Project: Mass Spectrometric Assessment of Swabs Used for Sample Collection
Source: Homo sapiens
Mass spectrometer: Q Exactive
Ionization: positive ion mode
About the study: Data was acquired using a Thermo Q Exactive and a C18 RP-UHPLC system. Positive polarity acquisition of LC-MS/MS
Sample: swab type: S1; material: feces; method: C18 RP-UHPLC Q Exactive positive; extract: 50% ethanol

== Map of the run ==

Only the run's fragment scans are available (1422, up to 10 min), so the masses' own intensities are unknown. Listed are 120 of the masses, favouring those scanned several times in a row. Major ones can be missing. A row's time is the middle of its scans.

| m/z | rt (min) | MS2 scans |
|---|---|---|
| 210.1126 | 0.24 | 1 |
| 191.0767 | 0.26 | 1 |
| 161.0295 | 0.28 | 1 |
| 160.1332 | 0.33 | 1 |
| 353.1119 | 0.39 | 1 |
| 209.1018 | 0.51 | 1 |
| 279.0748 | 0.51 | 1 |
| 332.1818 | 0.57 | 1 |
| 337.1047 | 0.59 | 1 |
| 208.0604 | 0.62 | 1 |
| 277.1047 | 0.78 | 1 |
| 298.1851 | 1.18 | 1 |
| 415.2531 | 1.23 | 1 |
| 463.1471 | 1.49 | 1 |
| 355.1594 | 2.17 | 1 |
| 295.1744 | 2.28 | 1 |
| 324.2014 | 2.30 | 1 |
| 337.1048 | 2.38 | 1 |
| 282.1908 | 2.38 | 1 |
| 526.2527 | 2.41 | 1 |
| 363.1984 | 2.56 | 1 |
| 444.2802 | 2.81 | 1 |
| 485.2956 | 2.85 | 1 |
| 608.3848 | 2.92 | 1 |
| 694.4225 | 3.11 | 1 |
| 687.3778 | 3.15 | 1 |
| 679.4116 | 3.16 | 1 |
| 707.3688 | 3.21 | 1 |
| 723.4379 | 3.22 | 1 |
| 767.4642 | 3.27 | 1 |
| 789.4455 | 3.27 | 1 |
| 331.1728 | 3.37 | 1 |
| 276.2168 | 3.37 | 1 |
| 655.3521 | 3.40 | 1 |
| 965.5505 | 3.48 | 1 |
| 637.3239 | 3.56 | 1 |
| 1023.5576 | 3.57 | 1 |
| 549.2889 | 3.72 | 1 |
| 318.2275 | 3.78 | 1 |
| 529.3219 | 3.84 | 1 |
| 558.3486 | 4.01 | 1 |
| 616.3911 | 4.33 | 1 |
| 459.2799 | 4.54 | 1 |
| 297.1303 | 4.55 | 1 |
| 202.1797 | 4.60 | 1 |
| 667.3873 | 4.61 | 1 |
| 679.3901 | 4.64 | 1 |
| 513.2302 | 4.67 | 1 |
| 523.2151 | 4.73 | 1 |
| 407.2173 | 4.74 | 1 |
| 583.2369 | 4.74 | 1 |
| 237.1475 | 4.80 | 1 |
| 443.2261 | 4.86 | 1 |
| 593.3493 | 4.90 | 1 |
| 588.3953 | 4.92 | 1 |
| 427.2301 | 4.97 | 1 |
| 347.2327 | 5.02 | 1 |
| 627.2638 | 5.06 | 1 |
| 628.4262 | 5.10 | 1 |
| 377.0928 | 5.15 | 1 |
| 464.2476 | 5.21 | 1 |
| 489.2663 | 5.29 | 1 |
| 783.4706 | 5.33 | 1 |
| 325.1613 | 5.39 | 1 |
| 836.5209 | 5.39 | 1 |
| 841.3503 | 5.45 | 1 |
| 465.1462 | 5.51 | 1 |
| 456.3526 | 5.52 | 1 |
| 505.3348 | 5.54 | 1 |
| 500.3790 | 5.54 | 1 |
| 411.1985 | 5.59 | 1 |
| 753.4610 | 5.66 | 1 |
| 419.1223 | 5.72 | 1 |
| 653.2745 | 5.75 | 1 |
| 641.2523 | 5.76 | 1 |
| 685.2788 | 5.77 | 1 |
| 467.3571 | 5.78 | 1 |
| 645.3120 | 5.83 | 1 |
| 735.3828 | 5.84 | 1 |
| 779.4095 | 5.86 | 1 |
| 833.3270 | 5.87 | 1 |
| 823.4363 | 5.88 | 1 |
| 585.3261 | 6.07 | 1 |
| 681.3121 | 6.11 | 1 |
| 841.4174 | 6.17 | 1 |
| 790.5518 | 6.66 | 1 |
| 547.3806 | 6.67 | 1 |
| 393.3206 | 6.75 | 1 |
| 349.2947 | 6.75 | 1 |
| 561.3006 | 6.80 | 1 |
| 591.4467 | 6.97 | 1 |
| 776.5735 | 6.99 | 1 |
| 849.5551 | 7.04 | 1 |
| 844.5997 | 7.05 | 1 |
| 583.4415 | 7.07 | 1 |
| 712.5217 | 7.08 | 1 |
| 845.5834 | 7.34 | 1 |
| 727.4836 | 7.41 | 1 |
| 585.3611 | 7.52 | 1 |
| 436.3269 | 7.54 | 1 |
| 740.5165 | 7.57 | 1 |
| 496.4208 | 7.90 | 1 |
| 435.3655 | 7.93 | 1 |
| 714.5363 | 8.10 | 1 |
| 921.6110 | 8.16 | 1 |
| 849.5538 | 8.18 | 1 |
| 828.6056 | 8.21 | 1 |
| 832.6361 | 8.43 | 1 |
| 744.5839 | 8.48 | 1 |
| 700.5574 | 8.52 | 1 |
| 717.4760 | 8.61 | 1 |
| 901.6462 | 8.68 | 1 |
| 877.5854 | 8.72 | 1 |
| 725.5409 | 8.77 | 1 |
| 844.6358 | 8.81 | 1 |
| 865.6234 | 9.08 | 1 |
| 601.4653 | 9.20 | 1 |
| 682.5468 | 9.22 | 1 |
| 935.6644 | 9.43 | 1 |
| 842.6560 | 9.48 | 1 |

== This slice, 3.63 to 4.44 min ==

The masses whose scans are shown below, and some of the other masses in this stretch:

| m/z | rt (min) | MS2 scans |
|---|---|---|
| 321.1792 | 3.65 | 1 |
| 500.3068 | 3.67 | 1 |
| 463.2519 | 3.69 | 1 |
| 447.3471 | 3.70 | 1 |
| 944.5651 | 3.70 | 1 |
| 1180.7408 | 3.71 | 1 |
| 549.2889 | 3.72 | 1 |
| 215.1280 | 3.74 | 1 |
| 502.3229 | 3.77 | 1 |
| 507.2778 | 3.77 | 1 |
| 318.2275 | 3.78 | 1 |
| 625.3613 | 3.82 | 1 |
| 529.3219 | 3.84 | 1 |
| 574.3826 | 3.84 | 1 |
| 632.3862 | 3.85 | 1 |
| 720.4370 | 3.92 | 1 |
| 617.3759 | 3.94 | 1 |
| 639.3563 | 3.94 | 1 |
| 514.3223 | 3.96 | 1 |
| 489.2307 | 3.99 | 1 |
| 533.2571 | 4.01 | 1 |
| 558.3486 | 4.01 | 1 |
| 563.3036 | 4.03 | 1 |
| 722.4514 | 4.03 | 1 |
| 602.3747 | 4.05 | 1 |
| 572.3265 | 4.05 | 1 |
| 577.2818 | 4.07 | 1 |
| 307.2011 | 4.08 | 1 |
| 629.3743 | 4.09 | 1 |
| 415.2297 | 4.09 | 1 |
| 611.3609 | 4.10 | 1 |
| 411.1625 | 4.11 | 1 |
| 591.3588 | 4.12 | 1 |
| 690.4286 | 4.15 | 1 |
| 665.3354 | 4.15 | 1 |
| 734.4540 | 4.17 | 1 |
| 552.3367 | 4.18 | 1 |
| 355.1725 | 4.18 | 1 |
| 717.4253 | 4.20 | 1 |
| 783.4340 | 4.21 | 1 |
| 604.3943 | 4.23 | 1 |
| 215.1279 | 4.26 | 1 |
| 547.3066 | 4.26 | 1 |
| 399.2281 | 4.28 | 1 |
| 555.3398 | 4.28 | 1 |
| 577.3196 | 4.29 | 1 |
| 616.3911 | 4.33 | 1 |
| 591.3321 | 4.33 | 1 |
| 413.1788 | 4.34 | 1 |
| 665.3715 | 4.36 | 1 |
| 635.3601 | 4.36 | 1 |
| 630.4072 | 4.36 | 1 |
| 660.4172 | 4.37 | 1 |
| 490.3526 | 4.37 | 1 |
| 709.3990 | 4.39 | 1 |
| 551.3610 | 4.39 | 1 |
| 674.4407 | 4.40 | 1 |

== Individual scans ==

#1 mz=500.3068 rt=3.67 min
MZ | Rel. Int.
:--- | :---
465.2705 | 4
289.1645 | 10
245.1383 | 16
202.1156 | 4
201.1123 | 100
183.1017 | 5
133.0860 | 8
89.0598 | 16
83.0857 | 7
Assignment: Likely formula C22H42O11 ([M+NH4]+, ion C22H46NO11+).
Peak assignments:
- 83.0857 = C6H11+
- 89.0598 = C4H9O2+
- 183.1017 = C10H15O3+
- 201.1123 = C10H17O4+
- 245.1383 = C12H21O5+
- 465.2705 = C22H41O10+ loss of H2O + NH3

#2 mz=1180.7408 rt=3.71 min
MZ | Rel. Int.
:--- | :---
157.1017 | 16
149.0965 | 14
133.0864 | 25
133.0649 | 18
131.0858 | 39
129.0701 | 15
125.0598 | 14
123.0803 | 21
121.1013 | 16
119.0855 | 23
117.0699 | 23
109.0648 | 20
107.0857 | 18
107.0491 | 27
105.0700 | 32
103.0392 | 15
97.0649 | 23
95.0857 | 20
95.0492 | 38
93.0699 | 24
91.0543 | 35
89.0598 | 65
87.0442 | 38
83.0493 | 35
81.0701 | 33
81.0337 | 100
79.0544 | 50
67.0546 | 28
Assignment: By mass alone: 157.1017 C12H13+, 149.0965 C10H13O+, 131.0858 C10H11+, 129.0701 C10H9+, 125.0598 C7H9O2+, 123.0803 C8H11O+, 121.1013 C9H13+, 119.0855 C9H11+, 117.0699 C9H9+, 109.0648 C7H9O+, 107.0857 C8H11+, 107.0491 C7H7O+, 105.0700 C8H9+, 103.0392 C4H7O3+, 97.0649 C6H9O+, 95.0857 C7H11+, 95.0492 C6H7O+, 93.0699 C7H9+, 91.0543 C7H7+, 89.0598 C4H9O2+, 87.0442 C4H7O2+, 83.0493 C5H7O+, 81.0701 C6H9+, 81.0337 C5H5O+, 79.0544 C6H7+, 67.0546 C5H7+. Possible markers: 91.0543 (benzyl or tropylium), 89.0598 (polyethylene glycol unit). Formula: undetermined. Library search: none.

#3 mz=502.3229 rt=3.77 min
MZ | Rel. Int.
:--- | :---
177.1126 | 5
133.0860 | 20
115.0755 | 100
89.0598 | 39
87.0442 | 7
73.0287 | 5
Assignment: Level 3: related to the [M+NH4]+ ion of undecaethylene glycol, OCCOCCOCCOCCOCCOCCOCCOCCOCCOCCOCCO, with -H2O (-18.0106 Da). (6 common, 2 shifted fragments) Ion formula C22H48NO11+. The formula is firmer than the structure.
Peak assignments:
- 87.0442 = C4H7O2+
- 89.0598 = C4H9O2+
- 115.0755 = C6H11O2+

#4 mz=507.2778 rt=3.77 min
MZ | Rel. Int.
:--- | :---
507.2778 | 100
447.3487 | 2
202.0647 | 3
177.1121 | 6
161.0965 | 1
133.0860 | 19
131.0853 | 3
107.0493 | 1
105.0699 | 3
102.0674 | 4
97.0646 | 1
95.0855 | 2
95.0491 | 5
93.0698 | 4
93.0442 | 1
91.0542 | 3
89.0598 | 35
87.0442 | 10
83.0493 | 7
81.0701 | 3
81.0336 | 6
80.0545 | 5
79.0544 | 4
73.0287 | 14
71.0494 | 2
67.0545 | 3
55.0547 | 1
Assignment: Likely formula C22H44O11 ([M+Na]+, ion C22H44NaO11+). This ion alone may not settle the call.
Peak assignments:
- 55.0547 = C4H7+
- 67.0545 = C5H7+
- 71.0494 = C4H7O+
- 73.0287 = C3H5O2+
- 79.0544 = C6H7+
- 81.0336 = C5H5O+
- 81.0701 = C6H9+
- 83.0493 = C5H7O+
- 87.0442 = C4H7O2+
- 89.0598 = C4H9O2+
- 91.0542 = C7H7+
- 93.0698 = C7H9+
- 95.0491 = C6H7O+
- 95.0855 = C7H11+
- 97.0646 = C6H9O+
- 105.0699 = C8H9+
- 107.0493 = C7H7O+
- 131.0853 = C10H11+
- 161.0965 = C11H13O+
- 507.2778 = C22H44NaO11+ (precursor)

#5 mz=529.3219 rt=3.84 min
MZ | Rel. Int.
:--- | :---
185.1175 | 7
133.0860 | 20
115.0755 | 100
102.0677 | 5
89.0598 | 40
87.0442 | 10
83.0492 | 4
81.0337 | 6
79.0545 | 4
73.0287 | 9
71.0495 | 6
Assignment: Composition C24H49O12+; not identified further.
Peak assignments:
- 71.0495 = C4H7O+
- 73.0287 = C3H5O2+
- 79.0545 = C6H7+
- 81.0337 = C5H5O+
- 83.0492 = C5H7O+
- 87.0442 = C4H7O2+
- 89.0598 = C4H9O2+
- 115.0755 = C6H11O2+
- 185.1175 = C10H17O3+

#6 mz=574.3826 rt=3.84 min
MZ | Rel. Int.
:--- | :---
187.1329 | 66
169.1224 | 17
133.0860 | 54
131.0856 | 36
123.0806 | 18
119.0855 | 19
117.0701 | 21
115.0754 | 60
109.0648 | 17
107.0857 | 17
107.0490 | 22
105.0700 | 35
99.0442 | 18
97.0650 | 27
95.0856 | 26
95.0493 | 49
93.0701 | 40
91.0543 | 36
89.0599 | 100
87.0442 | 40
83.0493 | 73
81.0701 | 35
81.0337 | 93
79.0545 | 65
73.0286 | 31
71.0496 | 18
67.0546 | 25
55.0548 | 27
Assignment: By mass alone: 169.1224 C10H17O2+, 131.0856 C10H11+, 123.0806 C8H11O+, 119.0855 C9H11+, 117.0701 C9H9+, 115.0754 C6H11O2+, 109.0648 C7H9O+, 107.0857 C8H11+, 107.0490 C7H7O+, 105.0700 C8H9+, 99.0442 C5H7O2+, 97.0650 C6H9O+, 95.0856 C7H11+, 95.0493 C6H7O+, 93.0701 C7H9+, 91.0543 C7H7+, 89.0599 C4H9O2+, 87.0442 C4H7O2+, 83.0493 C5H7O+, 81.0701 C6H9+, 81.0337 C5H5O+, 79.0545 C6H7+, 73.0286 C3H5O2+, 71.0496 C4H7O+, 67.0546 C5H7+, 55.0548 C4H7+. Possible markers: 91.0543 (benzyl or tropylium), 89.0599 (polyethylene glycol unit). Formula: undetermined. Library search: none.

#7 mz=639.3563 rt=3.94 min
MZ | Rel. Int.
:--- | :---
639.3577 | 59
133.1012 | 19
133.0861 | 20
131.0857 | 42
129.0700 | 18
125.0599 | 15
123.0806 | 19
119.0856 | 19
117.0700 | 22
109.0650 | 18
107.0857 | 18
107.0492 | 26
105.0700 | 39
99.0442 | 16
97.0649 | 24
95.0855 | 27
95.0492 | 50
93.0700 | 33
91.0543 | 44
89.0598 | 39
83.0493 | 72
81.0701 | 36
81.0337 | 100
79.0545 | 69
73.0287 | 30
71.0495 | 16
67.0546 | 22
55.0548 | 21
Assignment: By mass alone: 131.0857 C10H11+, 129.0700 C10H9+, 125.0599 C7H9O2+, 123.0806 C8H11O+, 119.0856 C9H11+, 117.0700 C9H9+, 109.0650 C7H9O+, 107.0857 C8H11+, 107.0492 C7H7O+, 105.0700 C8H9+, 99.0442 C5H7O2+, 97.0649 C6H9O+, 95.0855 C7H11+, 95.0492 C6H7O+, 93.0700 C7H9+, 91.0543 C7H7+, 89.0598 C4H9O2+, 83.0493 C5H7O+, 81.0701 C6H9+, 81.0337 C5H5O+, 79.0545 C6H7+, 73.0287 C3H5O2+, 71.0495 C4H7O+, 67.0546 C5H7+, 55.0548 C4H7+. Possible markers: 91.0543 (benzyl or tropylium), 89.0598 (polyethylene glycol unit). Tentative formulas, best first: C30H55O14+, score 0.32. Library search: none.

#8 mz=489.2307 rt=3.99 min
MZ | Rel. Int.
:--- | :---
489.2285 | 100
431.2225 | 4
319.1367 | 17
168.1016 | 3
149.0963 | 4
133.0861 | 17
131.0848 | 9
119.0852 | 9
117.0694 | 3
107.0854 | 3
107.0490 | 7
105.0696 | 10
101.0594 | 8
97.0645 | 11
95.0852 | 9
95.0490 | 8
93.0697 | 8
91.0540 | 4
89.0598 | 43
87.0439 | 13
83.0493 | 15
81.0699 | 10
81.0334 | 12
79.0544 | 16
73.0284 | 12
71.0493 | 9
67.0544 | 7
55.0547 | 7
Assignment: Likely formula C21H38O11 ([M+Na]+, ion C21H38NaO11+). This scan alone may not settle the call.
Peak assignments:
- 55.0547 = C4H7+
- 67.0544 = C5H7+
- 71.0493 = C4H7O+
- 73.0284 = C3H5O2+
- 79.0544 = C6H7+
- 81.0334 = C5H5O+
- 81.0699 = C6H9+
- 83.0493 = C5H7O+
- 87.0439 = C4H7O2+
- 89.0598 = C4H9O2+
- 91.0540 = C7H7+
- 93.0697 = C7H9+
- 95.0490 = C6H7O+
- 95.0852 = C7H11+
- 97.0645 = C6H9O+
- 101.0594 = C5H9O2+
- 105.0696 = C8H9+
- 107.0490 = C7H7O+
- 107.0854 = C8H11+
- 117.0694 = C9H9+
- 119.0852 = C9H11+
- 131.0848 = C10H11+
- 149.0963 = C10H13O+
- 319.1367 = C12H24NaO8+ loss of C9H14O3
- 489.2285 = C21H38NaO11+ (precursor)

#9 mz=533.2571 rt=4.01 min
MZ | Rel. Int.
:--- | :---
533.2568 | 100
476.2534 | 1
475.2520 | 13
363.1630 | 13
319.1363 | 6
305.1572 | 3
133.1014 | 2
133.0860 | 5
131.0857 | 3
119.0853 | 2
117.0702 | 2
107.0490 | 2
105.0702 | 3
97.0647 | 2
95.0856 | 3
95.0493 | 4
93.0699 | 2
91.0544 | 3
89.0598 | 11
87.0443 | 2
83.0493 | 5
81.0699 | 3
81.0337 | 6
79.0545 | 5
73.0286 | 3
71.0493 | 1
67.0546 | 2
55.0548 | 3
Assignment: By mass alone: 131.0857 C10H11+, 119.0853 C9H11+, 117.0702 C9H9+, 107.0490 C7H7O+, 105.0702 C8H9+, 97.0647 C6H9O+, 95.0856 C7H11+, 95.0493 C6H7O+, 93.0699 C7H9+, 91.0544 C7H7+, 89.0598 C4H9O2+, 87.0443 C4H7O2+, 83.0493 C5H7O+, 81.0699 C6H9+, 81.0337 C5H5O+, 79.0545 C6H7+, 73.0286 C3H5O2+, 71.0493 C4H7O+, 67.0546 C5H7+, 55.0548 C4H7+. Possible markers: 91.0544 (benzyl or tropylium), 89.0598 (polyethylene glycol unit). Tentative formulas, best first: C23H42NaO12+, score 0.39; C29H41O7S+, score 0.32. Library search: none.

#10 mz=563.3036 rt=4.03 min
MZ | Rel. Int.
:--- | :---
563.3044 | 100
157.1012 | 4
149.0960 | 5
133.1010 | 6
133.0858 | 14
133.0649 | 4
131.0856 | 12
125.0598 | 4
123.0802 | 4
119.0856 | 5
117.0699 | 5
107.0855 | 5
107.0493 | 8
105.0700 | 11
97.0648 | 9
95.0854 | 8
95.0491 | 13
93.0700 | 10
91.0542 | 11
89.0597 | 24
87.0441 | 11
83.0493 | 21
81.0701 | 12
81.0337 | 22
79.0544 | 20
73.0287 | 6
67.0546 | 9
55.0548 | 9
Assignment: Likely formula C25H48O12 ([M+Na]+, ion C25H48NaO12+). This ion alone may not settle the call.
Peak assignments:
- 55.0548 = C4H7+
- 67.0546 = C5H7+
- 73.0287 = C3H5O2+
- 79.0544 = C6H7+
- 81.0337 = C5H5O+
- 81.0701 = C6H9+
- 83.0493 = C5H7O+
- 87.0441 = C4H7O2+
- 89.0597 = C4H9O2+
- 91.0542 = C7H7+
- 93.0700 = C7H9+
- 95.0491 = C6H7O+
- 95.0854 = C7H11+
- 97.0648 = C6H9O+
- 105.0700 = C8H9+
- 107.0493 = C7H7O+
- 107.0855 = C8H11+
- 117.0699 = C9H9+
- 119.0856 = C9H11+
- 123.0802 = C8H11O+
- 125.0598 = C7H9O2+
- 131.0856 = C10H11+
- 133.0649 = C9H9O+
- 149.0960 = C10H13O+
- 157.1012 = C12H13+
- 563.3044 = C25H48NaO12+ (precursor)

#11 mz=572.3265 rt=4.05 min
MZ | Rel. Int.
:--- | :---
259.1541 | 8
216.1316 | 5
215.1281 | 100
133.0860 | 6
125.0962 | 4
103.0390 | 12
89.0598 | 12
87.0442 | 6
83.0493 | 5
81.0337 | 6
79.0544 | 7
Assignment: Likely formula C25H46O13 ([M+NH4]+, ion C25H50NO13+). Class: Carboxylic acids and derivatives.
Ranked candidates for C25H46O13 [M+NH4]+:
- O=C(O)CCCCCCCC(=O)OCCOCCOCCOCCOCCOCCOCCOCC(=O)O (in silico): 0.09
- O=COCOCCOCCOCCOCCOCCOCCOCCOC(=O)CCCCCCCC(=O)O (in silico): 0.03
- none of these: 0.88
Peak assignments:
- 79.0544 = C6H7+
- 81.0337 = C5H5O+
- 83.0493 = C5H7O+
- 87.0442 = C4H7O2+
- 89.0598 = C4H9O2+
- 103.0390 = C4H7O3+
- 125.0962 = C8H13O+
- 215.1281 = C11H19O4+
- 259.1541 = C13H23O5+

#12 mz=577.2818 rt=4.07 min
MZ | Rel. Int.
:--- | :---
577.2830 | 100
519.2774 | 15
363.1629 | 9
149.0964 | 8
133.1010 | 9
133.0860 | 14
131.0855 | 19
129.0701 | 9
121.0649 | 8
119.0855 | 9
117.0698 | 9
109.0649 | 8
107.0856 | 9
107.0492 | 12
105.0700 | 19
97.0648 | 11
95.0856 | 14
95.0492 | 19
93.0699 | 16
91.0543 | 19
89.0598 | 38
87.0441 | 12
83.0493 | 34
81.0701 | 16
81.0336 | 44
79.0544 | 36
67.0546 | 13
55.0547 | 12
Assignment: Appears at about the same time as scan 11, and the two masses fit one molecule, C25H46O13, as [M+NH4]+ there and [M+Na]+ here. That would make the ion C25H46NaO13+.
Peak assignments:
- 55.0547 = C4H7+
- 67.0546 = C5H7+
- 79.0544 = C6H7+
- 81.0336 = C5H5O+
- 81.0701 = C6H9+
- 83.0493 = C5H7O+
- 87.0441 = C4H7O2+
- 89.0598 = C4H9O2+
- 91.0543 = C7H7+
- 93.0699 = C7H9+
- 95.0492 = C6H7O+
- 95.0856 = C7H11+
- 97.0648 = C6H9O+
- 105.0700 = C8H9+
- 107.0492 = C7H7O+
- 107.0856 = C8H11+
- 109.0649 = C7H9O+
- 117.0698 = C9H9+
- 119.0855 = C9H11+
- 121.0649 = C8H9O+
- 129.0701 = C10H9+
- 131.0855 = C10H11+
- 149.0964 = C10H13O+
- 363.1629 = C14H28NaO9+
- 519.2774 = C23H44NaO11+ loss of C2H2O2
- 577.2830 = C25H46NaO13+ (precursor)

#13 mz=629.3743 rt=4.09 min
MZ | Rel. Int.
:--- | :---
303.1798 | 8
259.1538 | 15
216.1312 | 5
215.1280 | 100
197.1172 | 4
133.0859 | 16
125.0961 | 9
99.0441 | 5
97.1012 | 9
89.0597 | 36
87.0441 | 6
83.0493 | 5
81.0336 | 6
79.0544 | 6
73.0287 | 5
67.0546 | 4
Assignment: Composition C29H57O14+; not identified further.
Peak assignments:
- 67.0546 = C5H7+
- 73.0287 = C3H5O2+
- 79.0544 = C6H7+
- 81.0336 = C5H5O+
- 83.0493 = C5H7O+
- 87.0441 = C4H7O2+
- 89.0597 = C4H9O2+
- 97.1012 = C7H13+
- 99.0441 = C5H7O2+
- 125.0961 = C8H13O+
- 197.1172 = C11H17O3+
- 215.1280 = C11H19O4+
- 259.1538 = C13H23O5+
- 303.1798 = C15H27O6+

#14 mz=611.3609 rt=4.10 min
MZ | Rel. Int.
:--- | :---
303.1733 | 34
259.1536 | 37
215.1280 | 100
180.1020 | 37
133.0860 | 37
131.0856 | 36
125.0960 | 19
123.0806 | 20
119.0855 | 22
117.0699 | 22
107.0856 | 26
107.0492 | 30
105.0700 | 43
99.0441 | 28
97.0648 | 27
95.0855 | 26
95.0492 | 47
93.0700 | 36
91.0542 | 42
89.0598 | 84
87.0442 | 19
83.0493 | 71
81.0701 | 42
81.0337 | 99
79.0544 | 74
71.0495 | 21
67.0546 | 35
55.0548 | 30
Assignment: Ion formula probably C29H55O13+. This ion alone may not settle the call.
Peak assignments:
- 55.0548 = C4H7+
- 67.0546 = C5H7+
- 71.0495 = C4H7O+
- 79.0544 = C6H7+
- 81.0337 = C5H5O+
- 81.0701 = C6H9+
- 83.0493 = C5H7O+
- 87.0442 = C4H7O2+
- 89.0598 = C4H9O2+
- 91.0542 = C7H7+
- 93.0700 = C7H9+
- 95.0492 = C6H7O+
- 95.0855 = C7H11+
- 97.0648 = C6H9O+
- 99.0441 = C5H7O2+
- 105.0700 = C8H9+
- 107.0492 = C7H7O+
- 107.0856 = C8H11+
- 117.0699 = C9H9+
- 119.0855 = C9H11+
- 123.0806 = C8H11O+
- 125.0960 = C8H13O+
- 131.0856 = C10H11+
- 215.1280 = C11H19O4+
- 259.1536 = C13H23O5+

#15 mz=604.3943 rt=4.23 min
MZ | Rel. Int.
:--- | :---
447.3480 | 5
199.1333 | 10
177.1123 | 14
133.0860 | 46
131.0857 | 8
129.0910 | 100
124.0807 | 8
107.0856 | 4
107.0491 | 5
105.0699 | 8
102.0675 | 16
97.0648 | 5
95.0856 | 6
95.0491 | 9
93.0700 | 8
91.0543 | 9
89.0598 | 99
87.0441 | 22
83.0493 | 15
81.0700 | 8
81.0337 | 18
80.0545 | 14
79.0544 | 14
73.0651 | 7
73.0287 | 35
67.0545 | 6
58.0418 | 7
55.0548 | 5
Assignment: By mass alone: 131.0857 C10H11+, 129.0910 C7H13O2+, 105.0699 C8H9+, 97.0648 C6H9O+, 95.0856 C7H11+, 95.0491 C6H7O+, 93.0700 C7H9+, 91.0543 C7H7+, 89.0598 C4H9O2+, 87.0441 C4H7O2+, 83.0493 C5H7O+, 81.0700 C6H9+, 81.0337 C5H5O+, 79.0544 C6H7+, 73.0651 C4H9O+, 73.0287 C3H5O2+, 67.0545 C5H7+, 55.0548 C4H7+. Possible markers: 89.0598 (polyethylene glycol unit). Formula: undetermined. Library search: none.

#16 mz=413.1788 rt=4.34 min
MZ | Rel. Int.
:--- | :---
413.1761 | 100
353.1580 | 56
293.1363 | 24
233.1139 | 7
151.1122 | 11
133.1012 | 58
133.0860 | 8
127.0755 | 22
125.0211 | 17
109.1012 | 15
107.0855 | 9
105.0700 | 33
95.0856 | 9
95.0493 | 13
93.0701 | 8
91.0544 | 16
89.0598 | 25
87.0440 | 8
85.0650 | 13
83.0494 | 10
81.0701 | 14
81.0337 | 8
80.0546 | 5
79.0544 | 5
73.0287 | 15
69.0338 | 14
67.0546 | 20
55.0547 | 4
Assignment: Neutral losses: C2H4O2 to 353.1580. By mass alone: 151.1122 C10H15O+, 127.0755 C7H11O2+, 109.1012 C8H13+, 107.0855 C8H11+, 105.0700 C8H9+, 95.0856 C7H11+, 95.0493 C6H7O+, 93.0701 C7H9+, 91.0544 C7H7+, 89.0598 C4H9O2+, 87.0440 C4H7O2+, 85.0650 C5H9O+, 83.0494 C5H7O+, 81.0701 C6H9+, 81.0337 C5H5O+, 79.0544 C6H7+, 73.0287 C3H5O2+, 69.0338 C4H5O+, 67.0546 C5H7+, 55.0547 C4H7+. Possible markers: 91.0544 (benzyl or tropylium), 89.0598 (polyethylene glycol unit). Tentative formulas, best first: C18H30NaO9+, score 0.10. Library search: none.

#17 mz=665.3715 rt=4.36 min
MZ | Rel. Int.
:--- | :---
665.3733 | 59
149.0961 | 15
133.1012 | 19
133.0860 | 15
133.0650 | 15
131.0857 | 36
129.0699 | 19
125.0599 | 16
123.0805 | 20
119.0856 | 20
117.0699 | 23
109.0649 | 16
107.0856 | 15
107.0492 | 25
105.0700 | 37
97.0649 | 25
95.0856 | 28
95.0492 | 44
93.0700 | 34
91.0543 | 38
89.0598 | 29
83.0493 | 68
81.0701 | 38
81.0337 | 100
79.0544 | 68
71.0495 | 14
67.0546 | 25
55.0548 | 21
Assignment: Likely formula C30H58O14 ([M+Na]+, ion C30H58NaO14+). This ion alone may not settle the call.
Peak assignments:
- 55.0548 = C4H7+
- 67.0546 = C5H7+
- 71.0495 = C4H7O+
- 79.0544 = C6H7+
- 81.0337 = C5H5O+
- 81.0701 = C6H9+
- 83.0493 = C5H7O+
- 89.0598 = C4H9O2+
- 91.0543 = C7H7+
- 93.0700 = C7H9+
- 95.0492 = C6H7O+
- 95.0856 = C7H11+
- 97.0649 = C6H9O+
- 105.0700 = C8H9+
- 107.0492 = C7H7O+
- 107.0856 = C8H11+
- 109.0649 = C7H9O+
- 117.0699 = C9H9+
- 119.0856 = C9H11+
- 123.0805 = C8H11O+
- 125.0599 = C7H9O2+
- 129.0699 = C10H9+
- 131.0857 = C10H11+
- 133.0650 = C9H9O+
- 149.0961 = C10H13O+
- 665.3733 = C30H58NaO14+ (precursor)

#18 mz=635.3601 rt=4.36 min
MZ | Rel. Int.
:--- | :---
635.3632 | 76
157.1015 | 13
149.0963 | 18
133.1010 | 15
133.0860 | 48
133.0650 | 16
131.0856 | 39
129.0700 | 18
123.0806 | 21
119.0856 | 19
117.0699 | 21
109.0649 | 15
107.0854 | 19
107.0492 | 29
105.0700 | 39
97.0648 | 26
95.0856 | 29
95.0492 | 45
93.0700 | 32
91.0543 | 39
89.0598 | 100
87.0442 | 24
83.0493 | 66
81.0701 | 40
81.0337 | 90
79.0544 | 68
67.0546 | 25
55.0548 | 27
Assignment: Tentative formulas, best first: C35H55O8S+, score 0.62. If right, neutral C35H54O8S, [M+H]+. Under C35H55O8S+: assigned product ions: 157.1015 C12H13+, 149.0963 C10H13O+, 133.0650 C9H9O+, 131.0856 C10H11+, 129.0700 C10H9+, 123.0806 C8H11O+, 119.0856 C9H11+, 117.0699 C9H9+, 109.0649 C7H9O+, 107.0854 C8H11+, 107.0492 C7H7O+, 105.0700 C8H9+, 97.0648 C6H9O+, 95.0856 C7H11+, 95.0492 C6H7O+, 93.0700 C7H9+, 91.0543 C7H7+, 87.0442 C4H7O2+, 83.0493 C5H7O+, 81.0701 C6H9+, 81.0337 C5H5O+, 79.0544 C6H7+, 67.0546 C5H7+, 55.0548 C4H7+. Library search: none.

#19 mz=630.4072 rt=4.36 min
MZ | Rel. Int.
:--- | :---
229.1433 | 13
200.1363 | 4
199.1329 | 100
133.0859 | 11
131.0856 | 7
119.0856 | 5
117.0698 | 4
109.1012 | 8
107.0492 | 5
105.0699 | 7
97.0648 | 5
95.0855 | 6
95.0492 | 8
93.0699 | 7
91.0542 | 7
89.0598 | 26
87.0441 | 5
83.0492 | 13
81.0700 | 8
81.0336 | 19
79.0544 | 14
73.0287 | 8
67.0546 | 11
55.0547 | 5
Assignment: Ion formula probably C29H60NO13+. This spectrum alone may not be enough to confirm it.
Peak assignments:
- 55.0547 = C4H7+
- 67.0546 = C5H7+
- 73.0287 = C3H5O2+
- 79.0544 = C6H7+
- 81.0336 = C5H5O+
- 81.0700 = C6H9+
- 83.0492 = C5H7O+
- 87.0441 = C4H7O2+
- 89.0598 = C4H9O2+
- 91.0542 = C7H7+
- 93.0699 = C7H9+
- 95.0492 = C6H7O+
- 95.0855 = C7H11+
- 97.0648 = C6H9O+
- 105.0699 = C8H9+
- 107.0492 = C7H7O+
- 109.1012 = C8H13+
- 117.0698 = C9H9+
- 119.0856 = C9H11+
- 131.0856 = C10H11+
- 199.1329 = C11H19O3+
- 229.1433 = C12H21O4+

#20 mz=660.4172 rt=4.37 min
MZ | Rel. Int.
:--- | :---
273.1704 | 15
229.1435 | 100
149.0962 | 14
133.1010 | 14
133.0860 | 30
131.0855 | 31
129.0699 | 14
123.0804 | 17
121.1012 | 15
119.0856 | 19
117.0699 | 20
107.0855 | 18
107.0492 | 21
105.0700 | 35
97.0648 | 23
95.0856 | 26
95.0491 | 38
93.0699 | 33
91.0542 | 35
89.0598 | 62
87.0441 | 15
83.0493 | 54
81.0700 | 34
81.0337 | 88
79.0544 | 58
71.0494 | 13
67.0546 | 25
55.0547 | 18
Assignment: Elutes with scan 17, and together they fit one molecule, C30H58O14, as [M+Na]+ there and [M+NH4]+ here. That would make the ion C30H62NO14+.
Ranked candidates for C30H58O14 [M+NH4]+:
- O=C(O)CCCCCCCCC(=O)OCCOCCOCCOCCOCCOCCOCCOCCOCCOCCO (in silico): 0.13
- none of these: 0.87
Peak assignments:
- 55.0547 = C4H7+
- 67.0546 = C5H7+
- 71.0494 = C4H7O+
- 79.0544 = C6H7+
- 81.0337 = C5H5O+
- 81.0700 = C6H9+
- 83.0493 = C5H7O+
- 87.0441 = C4H7O2+
- 89.0598 = C4H9O2+
- 91.0542 = C7H7+
- 93.0699 = C7H9+
- 95.0491 = C6H7O+
- 95.0856 = C7H11+
- 97.0648 = C6H9O+
- 105.0700 = C8H9+
- 107.0492 = C7H7O+
- 107.0855 = C8H11+
- 117.0699 = C9H9+
- 119.0856 = C9H11+
- 121.1012 = C9H13+
- 123.0804 = C8H11O+
- 129.0699 = C10H9+
- 131.0855 = C10H11+
- 149.0962 = C10H13O+
- 229.1435 = C12H21O4+
- 273.1704 = C14H25O5+

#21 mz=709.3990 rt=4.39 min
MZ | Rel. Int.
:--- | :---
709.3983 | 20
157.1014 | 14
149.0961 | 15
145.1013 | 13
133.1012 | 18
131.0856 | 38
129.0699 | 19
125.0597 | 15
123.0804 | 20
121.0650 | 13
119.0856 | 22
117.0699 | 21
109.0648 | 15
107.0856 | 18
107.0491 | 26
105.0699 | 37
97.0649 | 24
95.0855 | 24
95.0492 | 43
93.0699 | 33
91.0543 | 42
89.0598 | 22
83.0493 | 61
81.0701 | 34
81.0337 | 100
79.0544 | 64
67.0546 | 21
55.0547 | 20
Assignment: Likely formula C32H62O15 ([M+Na]+, ion C32H62NaO15+).
Ranked candidates for C32H62O15 [M+Na]+:
- CCCCCCCC(=O)OCCOCCOCCOCCOCCOCCOCCOCCOCCOCCOCCOCC(=O)O: 0.10
- CCCCC(CC)C(=O)OCCOCCOCCOCCOCCOCCOCCOCCOCCOCCOCCOCC(=O)O: 0.10
- none of these: 0.80
Peak assignments:
- 55.0547 = C4H7+
- 67.0546 = C5H7+
- 79.0544 = C6H7+
- 81.0337 = C5H5O+
- 81.0701 = C6H9+
- 83.0493 = C5H7O+
- 89.0598 = C4H9O2+
- 91.0543 = C7H7+
- 93.0699 = C7H9+
- 95.0492 = C6H7O+
- 95.0855 = C7H11+
- 97.0649 = C6H9O+
- 105.0699 = C8H9+
- 107.0491 = C7H7O+
- 107.0856 = C8H11+
- 109.0648 = C7H9O+
- 117.0699 = C9H9+
- 119.0856 = C9H11+
- 121.0650 = C8H9O+
- 123.0804 = C8H11O+
- 125.0597 = C7H9O2+
- 129.0699 = C10H9+
- 131.0856 = C10H11+
- 145.1013 = C11H13+
- 149.0961 = C10H13O+
- 157.1014 = C12H13+
- 709.3983 = C32H62NaO15+ (precursor)

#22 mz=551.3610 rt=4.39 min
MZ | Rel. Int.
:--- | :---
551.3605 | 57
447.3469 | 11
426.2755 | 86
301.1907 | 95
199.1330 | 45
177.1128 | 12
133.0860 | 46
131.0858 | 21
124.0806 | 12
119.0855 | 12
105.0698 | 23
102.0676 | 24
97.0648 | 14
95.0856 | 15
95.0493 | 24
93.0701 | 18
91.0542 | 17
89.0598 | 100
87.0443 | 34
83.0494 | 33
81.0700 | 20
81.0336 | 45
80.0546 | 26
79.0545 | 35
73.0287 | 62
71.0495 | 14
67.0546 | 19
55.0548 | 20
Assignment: By mass alone: 131.0858 C10H11+, 119.0855 C9H11+, 105.0698 C8H9+, 97.0648 C6H9O+, 95.0856 C7H11+, 95.0493 C6H7O+, 93.0701 C7H9+, 91.0542 C7H7+, 89.0598 C4H9O2+, 87.0443 C4H7O2+, 83.0494 C5H7O+, 81.0700 C6H9+, 81.0336 C5H5O+, 79.0545 C6H7+, 73.0287 C3H5O2+, 71.0495 C4H7O+, 67.0546 C5H7+, 55.0548 C4H7+. Possible markers: 91.0542 (benzyl or tropylium), 89.0598 (polyethylene glycol unit). Formula: undetermined. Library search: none.

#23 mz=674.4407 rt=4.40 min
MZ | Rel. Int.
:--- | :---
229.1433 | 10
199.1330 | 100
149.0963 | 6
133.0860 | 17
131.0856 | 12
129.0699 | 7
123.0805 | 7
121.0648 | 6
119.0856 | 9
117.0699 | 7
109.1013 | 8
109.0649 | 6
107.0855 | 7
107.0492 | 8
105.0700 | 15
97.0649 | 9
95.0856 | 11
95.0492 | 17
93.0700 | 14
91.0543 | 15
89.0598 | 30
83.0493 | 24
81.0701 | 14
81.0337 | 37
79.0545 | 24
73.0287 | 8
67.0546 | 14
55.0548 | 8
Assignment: By mass alone: 149.0963 C10H13O+, 131.0856 C10H11+, 129.0699 C10H9+, 123.0805 C8H11O+, 121.0648 C8H9O+, 119.0856 C9H11+, 117.0699 C9H9+, 109.1013 C8H13+, 109.0649 C7H9O+, 107.0855 C8H11+, 107.0492 C7H7O+, 105.0700 C8H9+, 97.0649 C6H9O+, 95.0856 C7H11+, 95.0492 C6H7O+, 93.0700 C7H9+, 91.0543 C7H7+, 89.0598 C4H9O2+, 83.0493 C5H7O+, 81.0701 C6H9+, 81.0337 C5H5O+, 79.0545 C6H7+, 73.0287 C3H5O2+, 67.0546 C5H7+, 55.0548 C4H7+. Possible markers: 89.0598 (polyethylene glycol unit). Formula: undetermined. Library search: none.

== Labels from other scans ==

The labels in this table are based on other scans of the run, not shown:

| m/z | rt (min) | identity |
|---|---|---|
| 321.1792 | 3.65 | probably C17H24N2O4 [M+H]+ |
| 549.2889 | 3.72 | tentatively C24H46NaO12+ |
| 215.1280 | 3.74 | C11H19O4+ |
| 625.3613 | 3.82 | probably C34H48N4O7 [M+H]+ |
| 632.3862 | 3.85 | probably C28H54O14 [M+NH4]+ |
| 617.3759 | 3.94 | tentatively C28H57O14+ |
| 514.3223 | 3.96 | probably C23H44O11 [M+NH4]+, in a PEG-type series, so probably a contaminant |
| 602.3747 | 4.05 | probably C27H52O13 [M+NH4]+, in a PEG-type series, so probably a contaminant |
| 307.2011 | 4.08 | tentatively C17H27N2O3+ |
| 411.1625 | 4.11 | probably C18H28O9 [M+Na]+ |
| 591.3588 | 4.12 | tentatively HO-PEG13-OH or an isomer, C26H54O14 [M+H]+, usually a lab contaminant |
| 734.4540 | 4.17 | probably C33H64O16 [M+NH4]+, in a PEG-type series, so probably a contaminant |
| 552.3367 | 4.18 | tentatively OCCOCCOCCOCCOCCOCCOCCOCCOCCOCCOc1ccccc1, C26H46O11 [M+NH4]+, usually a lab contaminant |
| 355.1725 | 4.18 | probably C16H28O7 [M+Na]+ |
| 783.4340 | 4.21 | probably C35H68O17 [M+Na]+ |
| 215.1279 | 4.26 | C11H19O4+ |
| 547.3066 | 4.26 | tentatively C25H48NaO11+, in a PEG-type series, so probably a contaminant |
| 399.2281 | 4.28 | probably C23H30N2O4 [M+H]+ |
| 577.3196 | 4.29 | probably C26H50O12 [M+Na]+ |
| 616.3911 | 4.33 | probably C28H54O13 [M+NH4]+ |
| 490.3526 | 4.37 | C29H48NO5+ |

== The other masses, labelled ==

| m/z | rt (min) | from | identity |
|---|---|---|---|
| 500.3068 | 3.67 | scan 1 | probably C22H42O11 [M+NH4]+ |
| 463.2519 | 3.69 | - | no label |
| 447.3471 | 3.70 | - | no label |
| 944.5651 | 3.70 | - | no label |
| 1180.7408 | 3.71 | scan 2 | no label |
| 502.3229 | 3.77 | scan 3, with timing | probably [M+NH4]+ of the molecule that gives 507.2778 (C22H44O11) |
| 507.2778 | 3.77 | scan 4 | probably C22H44O11 [M+Na]+ |
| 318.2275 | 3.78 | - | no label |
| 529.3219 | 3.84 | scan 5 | C24H49O12+ |
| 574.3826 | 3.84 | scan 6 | no label |
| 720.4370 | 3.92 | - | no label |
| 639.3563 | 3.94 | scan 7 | no label |
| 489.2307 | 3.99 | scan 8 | probably C21H38O11 [M+Na]+ |
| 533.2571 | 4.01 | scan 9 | no label |
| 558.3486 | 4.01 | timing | probably [M+NH4]+ of the molecule that gives 563.3036 (C25H48O12) |
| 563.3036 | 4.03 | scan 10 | probably C25H48O12 [M+Na]+ |
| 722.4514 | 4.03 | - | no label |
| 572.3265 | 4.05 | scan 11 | probably C25H46O13 [M+NH4]+ |
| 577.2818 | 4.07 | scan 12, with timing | probably [M+Na]+ of the molecule that gives 572.3265 (C25H46O13) |
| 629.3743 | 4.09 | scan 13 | C29H57O14+ |
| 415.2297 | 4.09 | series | probably an ethoxylated polymer, in a series with steps of C2H4O |
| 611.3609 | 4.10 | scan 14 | tentatively C29H55O13+ |
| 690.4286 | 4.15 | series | probably an ethoxylated polymer, in a series with steps of C2H4O |
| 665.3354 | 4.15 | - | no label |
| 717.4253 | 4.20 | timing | probably [M+H]+ of the molecule that gives 734.4540 (C33H64O16), in a PEG-type series, so probably a contaminant |
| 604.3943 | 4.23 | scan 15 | no label |
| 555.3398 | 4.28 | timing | probably [M+H]+ of the molecule that gives 577.3196 (C26H50O12) |
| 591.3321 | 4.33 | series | probably an ethoxylated polymer, in a series with steps of C2H4O |
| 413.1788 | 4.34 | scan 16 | no label |
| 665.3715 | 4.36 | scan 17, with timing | probably [M+Na]+ of the molecule that gives 660.4172 (C30H58O14) |
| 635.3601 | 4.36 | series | probably an ethoxylated polymer, in a series with steps of C2H4O |
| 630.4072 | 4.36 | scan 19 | tentatively C29H60NO13+ |
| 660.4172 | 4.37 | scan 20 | probably C30H58O14 [M+NH4]+ |
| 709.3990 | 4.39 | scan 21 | probably C32H62O15 [M+Na]+ |
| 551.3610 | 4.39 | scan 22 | no label |
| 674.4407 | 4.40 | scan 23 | no label |

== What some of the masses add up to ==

- At 3.77 min, 2 masses probably come from one molecule, C22H44O11: 507.2778 [M+Na]+ and 502.3229 [M+NH4]+.
- At 4.03 min, 2 masses probably come from one molecule, C25H48O12: 563.3036 [M+Na]+ and 558.3486 [M+NH4]+.
- At 4.05 min, 2 masses probably come from one molecule, C25H46O13: 572.3265 [M+NH4]+ and 577.2818 [M+Na]+.
- At 4.17 min, 2 masses probably come from one molecule, C33H64O16, in a PEG-type series, so probably a contaminant: 734.4540 [M+NH4]+ and 717.4253 [M+H]+.
- At 4.29 min, 2 masses probably come from one molecule, C26H50O12: 577.3196 [M+Na]+ and 555.3398 [M+H]+.
- At 4.37 min, 2 masses probably come from one molecule, C30H58O14: 660.4172 [M+NH4]+ and 665.3715 [M+Na]+.